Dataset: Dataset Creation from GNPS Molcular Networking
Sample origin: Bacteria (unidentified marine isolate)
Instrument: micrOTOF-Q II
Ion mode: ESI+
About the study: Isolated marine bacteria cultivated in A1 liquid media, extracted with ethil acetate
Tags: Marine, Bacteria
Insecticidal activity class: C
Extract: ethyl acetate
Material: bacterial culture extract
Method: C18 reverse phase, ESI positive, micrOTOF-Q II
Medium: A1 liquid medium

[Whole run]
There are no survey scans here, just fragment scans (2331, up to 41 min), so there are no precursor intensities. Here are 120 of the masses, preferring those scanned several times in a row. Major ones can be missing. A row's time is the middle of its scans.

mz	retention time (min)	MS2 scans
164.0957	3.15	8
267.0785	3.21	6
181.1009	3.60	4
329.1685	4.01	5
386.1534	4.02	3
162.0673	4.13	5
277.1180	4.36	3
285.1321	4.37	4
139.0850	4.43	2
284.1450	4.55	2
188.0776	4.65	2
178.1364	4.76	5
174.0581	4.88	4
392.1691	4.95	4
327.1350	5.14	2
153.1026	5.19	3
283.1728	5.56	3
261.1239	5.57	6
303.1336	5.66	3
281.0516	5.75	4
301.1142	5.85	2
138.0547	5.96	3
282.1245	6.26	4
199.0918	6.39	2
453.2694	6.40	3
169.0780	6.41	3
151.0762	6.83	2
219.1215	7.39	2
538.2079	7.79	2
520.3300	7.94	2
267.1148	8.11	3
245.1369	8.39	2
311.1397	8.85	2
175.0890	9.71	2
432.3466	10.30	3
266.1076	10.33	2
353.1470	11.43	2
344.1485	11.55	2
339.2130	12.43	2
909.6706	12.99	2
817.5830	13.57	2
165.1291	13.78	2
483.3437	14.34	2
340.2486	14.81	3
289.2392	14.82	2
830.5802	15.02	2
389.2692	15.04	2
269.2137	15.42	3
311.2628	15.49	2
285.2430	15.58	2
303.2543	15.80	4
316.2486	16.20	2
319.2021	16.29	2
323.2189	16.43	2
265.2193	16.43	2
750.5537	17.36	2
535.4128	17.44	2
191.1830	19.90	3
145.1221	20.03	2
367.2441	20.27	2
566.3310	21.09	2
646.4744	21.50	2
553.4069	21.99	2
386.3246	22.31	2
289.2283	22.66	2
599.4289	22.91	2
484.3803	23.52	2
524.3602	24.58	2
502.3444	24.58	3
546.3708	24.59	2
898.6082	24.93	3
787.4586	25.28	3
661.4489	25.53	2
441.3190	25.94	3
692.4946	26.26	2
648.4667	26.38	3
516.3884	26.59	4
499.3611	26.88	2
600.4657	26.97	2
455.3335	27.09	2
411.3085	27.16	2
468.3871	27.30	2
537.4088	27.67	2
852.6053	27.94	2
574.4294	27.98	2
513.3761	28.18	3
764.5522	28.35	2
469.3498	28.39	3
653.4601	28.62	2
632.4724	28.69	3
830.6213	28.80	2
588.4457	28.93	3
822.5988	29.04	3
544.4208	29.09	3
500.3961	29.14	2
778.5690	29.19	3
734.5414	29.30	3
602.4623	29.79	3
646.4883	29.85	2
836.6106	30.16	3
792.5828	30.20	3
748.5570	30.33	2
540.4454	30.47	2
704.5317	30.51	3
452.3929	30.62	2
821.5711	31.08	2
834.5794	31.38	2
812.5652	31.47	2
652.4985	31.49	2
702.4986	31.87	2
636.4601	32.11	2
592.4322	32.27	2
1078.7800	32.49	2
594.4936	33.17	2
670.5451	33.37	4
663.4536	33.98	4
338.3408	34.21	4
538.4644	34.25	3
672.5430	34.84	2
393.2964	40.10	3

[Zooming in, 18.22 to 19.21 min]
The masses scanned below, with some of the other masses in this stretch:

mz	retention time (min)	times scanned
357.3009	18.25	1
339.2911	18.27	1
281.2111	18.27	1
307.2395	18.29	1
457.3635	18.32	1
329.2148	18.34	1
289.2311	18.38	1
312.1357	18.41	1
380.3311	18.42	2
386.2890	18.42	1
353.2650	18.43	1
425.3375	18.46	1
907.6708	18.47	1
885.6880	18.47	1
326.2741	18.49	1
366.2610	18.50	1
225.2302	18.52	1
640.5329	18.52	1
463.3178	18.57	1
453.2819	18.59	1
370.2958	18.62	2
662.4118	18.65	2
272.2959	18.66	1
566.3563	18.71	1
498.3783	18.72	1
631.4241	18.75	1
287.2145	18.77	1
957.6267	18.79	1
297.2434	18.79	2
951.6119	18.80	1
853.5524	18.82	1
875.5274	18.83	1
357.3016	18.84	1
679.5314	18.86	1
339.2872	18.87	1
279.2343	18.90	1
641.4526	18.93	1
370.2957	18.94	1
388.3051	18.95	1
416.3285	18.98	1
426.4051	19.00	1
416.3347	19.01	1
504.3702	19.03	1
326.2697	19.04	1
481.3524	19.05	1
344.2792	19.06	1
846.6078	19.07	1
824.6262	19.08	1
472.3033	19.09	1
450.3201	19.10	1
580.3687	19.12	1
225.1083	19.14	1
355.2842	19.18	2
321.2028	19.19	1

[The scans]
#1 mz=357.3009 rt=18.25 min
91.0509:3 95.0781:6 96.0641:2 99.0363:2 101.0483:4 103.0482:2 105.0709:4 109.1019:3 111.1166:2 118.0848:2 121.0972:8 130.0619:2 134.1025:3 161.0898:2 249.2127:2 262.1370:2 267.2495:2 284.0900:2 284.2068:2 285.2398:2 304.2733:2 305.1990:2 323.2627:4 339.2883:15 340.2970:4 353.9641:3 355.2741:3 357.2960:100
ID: Ion formula probably C21H41O4+.

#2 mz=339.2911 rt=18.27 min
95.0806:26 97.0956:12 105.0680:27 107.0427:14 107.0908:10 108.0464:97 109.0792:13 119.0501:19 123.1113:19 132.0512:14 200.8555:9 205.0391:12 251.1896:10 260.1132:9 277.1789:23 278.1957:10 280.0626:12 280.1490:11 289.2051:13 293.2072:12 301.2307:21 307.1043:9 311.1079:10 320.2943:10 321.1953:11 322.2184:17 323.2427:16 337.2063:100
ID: Ion formula probably C21H39O3+. Another ion of the same compound would help confirm this. Some main peaks are unassigned, so the spectrum may be mixed.

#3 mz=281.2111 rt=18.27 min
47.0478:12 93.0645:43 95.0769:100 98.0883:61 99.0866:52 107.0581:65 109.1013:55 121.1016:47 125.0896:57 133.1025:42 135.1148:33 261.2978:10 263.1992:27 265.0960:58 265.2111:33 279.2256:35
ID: Losses from the precursor: H2O to 263.1992. Fragments with one fitting formula: 121.1016 C9H13+, 109.1013 C8H13+, 47.0478 C2H7O+.

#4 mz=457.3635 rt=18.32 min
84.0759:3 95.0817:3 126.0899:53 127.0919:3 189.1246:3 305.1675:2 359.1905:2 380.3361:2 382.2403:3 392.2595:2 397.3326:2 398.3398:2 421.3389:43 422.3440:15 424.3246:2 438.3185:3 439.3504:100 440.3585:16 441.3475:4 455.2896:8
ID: Losses from the precursor: H2O to 439.3504, 2 H2O to 421.3389. Formula candidates: C25H49N2O5+ 0.72. The first would be C25H48N2O5 as [M+H]+. If C25H49N2O5+: peaks explained: 439.3504 C25H47N2O4+, 421.3389 C25H45N2O3+, 126.0899 C7H12NO+.

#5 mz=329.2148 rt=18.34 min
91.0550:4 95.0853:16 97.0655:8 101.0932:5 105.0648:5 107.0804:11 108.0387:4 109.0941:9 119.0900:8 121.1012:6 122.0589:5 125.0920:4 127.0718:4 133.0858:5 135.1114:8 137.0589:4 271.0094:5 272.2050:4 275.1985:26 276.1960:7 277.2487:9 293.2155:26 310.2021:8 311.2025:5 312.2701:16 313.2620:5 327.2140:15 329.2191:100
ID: Losses from the precursor: H2O to 311.2025. Fragments with one fitting formula: 121.1012 C9H13+.

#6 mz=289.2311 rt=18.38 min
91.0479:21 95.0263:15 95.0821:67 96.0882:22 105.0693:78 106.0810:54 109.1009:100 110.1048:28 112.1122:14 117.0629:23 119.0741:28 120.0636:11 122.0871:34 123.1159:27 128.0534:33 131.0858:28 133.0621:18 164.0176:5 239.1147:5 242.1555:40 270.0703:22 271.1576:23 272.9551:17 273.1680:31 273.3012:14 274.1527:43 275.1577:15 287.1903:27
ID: Fragments with one fitting formula: 112.1122 C7H14N+.

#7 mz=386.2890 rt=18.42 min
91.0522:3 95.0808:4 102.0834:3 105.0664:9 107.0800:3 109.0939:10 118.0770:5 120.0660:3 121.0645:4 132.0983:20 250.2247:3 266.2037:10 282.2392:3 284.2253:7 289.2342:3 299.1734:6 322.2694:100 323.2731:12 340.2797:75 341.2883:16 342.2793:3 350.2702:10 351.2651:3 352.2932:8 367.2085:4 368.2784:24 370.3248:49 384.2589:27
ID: Ion formula probably C21H40NO5+.
Fragment ions:
  m/z 322.2694 C20H36NO2+ (loss of CH2O2 + H2O)
  m/z 340.2797 C20H38NO3+ (loss of CH2O2)
  m/z 350.2702 C21H36NO3+ (loss of 2 H2O)
  m/z 368.2784 C21H38NO4+ (loss of H2O)

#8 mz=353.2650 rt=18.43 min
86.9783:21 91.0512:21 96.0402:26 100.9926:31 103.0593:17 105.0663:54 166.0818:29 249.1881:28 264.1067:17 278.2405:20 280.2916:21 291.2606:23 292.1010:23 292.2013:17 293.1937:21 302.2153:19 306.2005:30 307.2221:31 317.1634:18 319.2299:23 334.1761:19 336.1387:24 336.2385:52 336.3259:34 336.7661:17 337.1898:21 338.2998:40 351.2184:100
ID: Losses from the precursor: NH3 to 336.2385, C2H6O to 307.2221.

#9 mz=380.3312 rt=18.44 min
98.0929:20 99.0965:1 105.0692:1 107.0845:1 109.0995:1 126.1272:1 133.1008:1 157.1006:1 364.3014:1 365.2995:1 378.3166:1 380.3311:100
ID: Composition C27H42N+; not identified further.

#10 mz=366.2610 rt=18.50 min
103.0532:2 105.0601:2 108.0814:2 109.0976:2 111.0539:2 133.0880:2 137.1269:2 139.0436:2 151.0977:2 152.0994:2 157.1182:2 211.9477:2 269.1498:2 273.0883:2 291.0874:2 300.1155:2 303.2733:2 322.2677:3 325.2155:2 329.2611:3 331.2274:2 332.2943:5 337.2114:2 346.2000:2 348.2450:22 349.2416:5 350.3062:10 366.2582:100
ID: Losses from the precursor: CO2 to 322.2677. Fragments with one fitting formula: 108.0814 C7H10N+.

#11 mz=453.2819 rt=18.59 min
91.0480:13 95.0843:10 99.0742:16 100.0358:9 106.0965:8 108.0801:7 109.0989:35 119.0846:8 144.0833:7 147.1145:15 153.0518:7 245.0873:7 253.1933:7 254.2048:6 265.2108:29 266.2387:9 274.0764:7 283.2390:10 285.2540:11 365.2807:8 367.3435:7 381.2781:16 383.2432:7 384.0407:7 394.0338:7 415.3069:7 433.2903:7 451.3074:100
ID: Fragments with one fitting formula: 106.0965 C3H12N3O+.

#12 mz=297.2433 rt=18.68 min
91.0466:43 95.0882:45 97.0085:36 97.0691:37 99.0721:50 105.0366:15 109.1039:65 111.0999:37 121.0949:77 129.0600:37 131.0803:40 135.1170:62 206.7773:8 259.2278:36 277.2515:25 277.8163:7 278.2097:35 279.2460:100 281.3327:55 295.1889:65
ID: Ion formula probably C18H33O3+. A better scan would help confirm this. Some main peaks are unassigned, so the spectrum may be mixed.

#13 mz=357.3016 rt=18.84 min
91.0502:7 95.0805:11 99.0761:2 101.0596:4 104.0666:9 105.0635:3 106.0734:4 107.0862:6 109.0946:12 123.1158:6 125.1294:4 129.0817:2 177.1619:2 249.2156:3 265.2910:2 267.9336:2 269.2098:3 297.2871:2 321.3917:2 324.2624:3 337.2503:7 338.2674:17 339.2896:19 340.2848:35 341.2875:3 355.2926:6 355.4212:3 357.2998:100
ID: Losses from the precursor: H2O to 339.2896. Fragments with one fitting formula: 107.0862 C8H11+, 105.0635 C3H9N2O2+.

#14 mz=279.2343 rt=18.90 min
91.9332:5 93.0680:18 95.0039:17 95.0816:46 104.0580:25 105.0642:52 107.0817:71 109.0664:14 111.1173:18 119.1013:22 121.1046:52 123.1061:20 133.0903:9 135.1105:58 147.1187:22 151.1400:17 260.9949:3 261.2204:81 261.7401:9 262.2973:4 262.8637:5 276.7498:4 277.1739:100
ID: Losses from the precursor: H2O to 261.2204. Fragments with one fitting formula: 135.1105 C5H15N2O2+, 111.1173 C8H15+.

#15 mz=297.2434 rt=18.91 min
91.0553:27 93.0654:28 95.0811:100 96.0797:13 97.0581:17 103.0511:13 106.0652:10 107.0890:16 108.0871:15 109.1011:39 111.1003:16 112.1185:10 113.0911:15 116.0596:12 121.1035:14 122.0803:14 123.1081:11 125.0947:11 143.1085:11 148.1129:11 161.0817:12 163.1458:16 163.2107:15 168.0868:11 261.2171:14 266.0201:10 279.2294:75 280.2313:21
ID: Ion formula probably C18H33O3+. Some main peaks are unassigned, so the spectrum may be mixed.

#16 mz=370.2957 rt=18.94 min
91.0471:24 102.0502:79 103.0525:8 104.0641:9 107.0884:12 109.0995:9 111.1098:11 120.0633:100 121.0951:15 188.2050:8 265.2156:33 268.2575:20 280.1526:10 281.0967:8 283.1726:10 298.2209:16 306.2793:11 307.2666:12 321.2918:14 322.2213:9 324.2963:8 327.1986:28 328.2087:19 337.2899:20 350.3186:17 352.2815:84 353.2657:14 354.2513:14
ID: Losses from the precursor: NH3 to 353.2657, H2O to 352.2815, CH2O2 + H2O to 306.2793. Fragments with one fitting formula: 121.0951 C4H13N2O2+, 120.0633 C4H10NO3+.

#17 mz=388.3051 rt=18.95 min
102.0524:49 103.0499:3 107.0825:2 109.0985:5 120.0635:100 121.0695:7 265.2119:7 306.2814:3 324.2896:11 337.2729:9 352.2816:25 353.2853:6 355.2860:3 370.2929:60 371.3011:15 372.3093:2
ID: C21H42NO5+; most likely C21H41NO5 as [M+H]+. No structure assigned. Likely class: Carboxylic acids and derivatives.
Fragment ions:
  m/z 120.0635 C4H10NO3+
  m/z 324.2896 C20H38NO2+ (loss of CH2O2 + H2O)
  m/z 352.2816 C21H38NO3+ (loss of 2 H2O)
  m/z 370.2929 C21H40NO4+ (loss of H2O)

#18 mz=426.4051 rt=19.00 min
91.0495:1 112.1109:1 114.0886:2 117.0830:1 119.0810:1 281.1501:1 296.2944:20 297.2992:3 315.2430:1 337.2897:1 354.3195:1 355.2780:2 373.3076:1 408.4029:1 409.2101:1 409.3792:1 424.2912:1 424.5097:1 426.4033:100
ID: Formula candidates: C25H52N3O2+ 0.21.

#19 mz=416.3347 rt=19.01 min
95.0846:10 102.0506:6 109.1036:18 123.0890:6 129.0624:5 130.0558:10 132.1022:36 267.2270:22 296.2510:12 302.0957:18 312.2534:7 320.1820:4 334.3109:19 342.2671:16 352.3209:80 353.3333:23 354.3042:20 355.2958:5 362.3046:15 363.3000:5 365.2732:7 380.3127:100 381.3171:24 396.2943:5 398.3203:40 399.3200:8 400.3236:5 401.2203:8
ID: Losses from the precursor: H2O to 398.3203, 2 H2O to 380.3127. Formula candidates: C23H46NO5+ 0.84. The first would be C23H45NO5 as [M+H]+. If C23H46NO5+: fragments: 398.3203 C23H44NO4+, 380.3127 C23H42NO3+, 362.3046 C23H40NO2+, 352.3209 C22H42NO2+, 334.3109 C22H40NO+, 312.2534 C18H34NO3+, 132.1022 C6H14NO2+, 95.0846 C7H11+.

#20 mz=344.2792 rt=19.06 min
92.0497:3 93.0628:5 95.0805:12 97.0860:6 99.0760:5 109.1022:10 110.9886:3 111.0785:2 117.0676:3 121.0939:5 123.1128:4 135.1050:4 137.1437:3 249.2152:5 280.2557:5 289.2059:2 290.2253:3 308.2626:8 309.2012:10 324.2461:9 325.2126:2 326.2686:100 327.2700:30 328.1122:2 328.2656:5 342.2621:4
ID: Composition C19H38NO4+; not identified further.
Fragment ions:
  m/z 109.1022 C8H13+
  m/z 326.2686 C19H36NO3+ (loss of H2O)

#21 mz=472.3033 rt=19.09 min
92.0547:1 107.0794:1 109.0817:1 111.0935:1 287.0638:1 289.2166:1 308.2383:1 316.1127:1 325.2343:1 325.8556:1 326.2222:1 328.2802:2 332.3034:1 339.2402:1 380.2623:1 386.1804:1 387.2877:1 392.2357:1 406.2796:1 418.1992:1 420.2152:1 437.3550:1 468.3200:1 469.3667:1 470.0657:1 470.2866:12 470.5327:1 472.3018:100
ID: Ion formula probably C26H43NNaO5+. Another ion of the same compound would help confirm this.

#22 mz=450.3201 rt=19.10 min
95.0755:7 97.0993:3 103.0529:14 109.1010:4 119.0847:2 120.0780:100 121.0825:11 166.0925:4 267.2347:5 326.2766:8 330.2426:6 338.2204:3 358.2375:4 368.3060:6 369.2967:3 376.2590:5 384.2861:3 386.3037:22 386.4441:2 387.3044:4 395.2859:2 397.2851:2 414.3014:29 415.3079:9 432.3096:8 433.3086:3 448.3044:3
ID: C26H44NO5+; most likely C26H43NO5 as [M+H]+. No structure assigned. Likely class: Carboxylic acids and derivatives.
Fragment ions:
  m/z 103.0529 C8H7+
  m/z 109.1010 C8H13+
  m/z 330.2426 C21H32NO2+
  m/z 386.3037 C25H40NO2+ (loss of CH2O2 + H2O)
  m/z 414.3014 C26H40NO3+ (loss of 2 H2O)
  m/z 432.3096 C26H42NO4+ (loss of H2O)

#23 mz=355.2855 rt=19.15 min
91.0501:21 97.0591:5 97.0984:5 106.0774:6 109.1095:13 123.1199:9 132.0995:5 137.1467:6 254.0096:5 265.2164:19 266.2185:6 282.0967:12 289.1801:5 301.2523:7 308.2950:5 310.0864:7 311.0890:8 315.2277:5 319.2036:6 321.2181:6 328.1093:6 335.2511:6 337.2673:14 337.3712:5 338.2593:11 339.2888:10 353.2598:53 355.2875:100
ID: Losses from the precursor: NH3 to 338.2593, 3 H2O to 301.2523.

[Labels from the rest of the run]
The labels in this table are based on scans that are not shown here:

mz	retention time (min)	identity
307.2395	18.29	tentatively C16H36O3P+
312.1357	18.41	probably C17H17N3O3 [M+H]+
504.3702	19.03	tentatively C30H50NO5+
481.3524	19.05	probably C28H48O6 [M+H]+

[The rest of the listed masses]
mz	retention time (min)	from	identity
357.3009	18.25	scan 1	tentatively C21H41O4+
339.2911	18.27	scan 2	tentatively C21H39O3+ (the spectrum may be mixed)
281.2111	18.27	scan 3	unknown
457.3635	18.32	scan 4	unknown
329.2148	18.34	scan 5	unknown
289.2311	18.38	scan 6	unknown
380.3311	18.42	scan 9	probably C27H42N+
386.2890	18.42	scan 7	tentatively C21H40NO5+
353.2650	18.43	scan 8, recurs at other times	unknown (perhaps background, or a peak's tail)
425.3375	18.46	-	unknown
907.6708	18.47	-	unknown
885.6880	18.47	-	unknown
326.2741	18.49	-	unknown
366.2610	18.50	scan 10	unknown
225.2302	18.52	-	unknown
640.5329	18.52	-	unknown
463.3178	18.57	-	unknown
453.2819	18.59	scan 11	unknown
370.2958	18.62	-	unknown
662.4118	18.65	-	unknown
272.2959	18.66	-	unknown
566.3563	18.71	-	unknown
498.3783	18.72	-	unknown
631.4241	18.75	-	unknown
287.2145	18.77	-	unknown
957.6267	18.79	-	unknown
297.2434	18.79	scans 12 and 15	tentatively C18H33O3+ (the spectrum may be mixed)
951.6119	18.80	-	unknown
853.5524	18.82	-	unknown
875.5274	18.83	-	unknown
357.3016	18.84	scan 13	unknown
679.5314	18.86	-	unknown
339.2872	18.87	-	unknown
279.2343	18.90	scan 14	unknown
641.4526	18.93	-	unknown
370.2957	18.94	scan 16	unknown
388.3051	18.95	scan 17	probably C21H41NO5 [M+H]+
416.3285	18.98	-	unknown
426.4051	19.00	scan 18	unknown
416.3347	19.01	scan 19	unknown
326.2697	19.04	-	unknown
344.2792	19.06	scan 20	C19H38NO4+
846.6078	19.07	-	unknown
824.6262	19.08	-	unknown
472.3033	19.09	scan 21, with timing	probably [M+Na]+ of the molecule that gives 450.3201 (C26H43NO5)
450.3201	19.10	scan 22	probably C26H43NO5 [M+H]+
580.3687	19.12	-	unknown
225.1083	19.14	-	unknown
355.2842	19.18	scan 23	unknown
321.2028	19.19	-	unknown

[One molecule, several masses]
- At 19.10 min, 2 masses probably come from one molecule, C26H43NO5: 450.3201 [M+H]+ and 472.3033 [M+Na]+.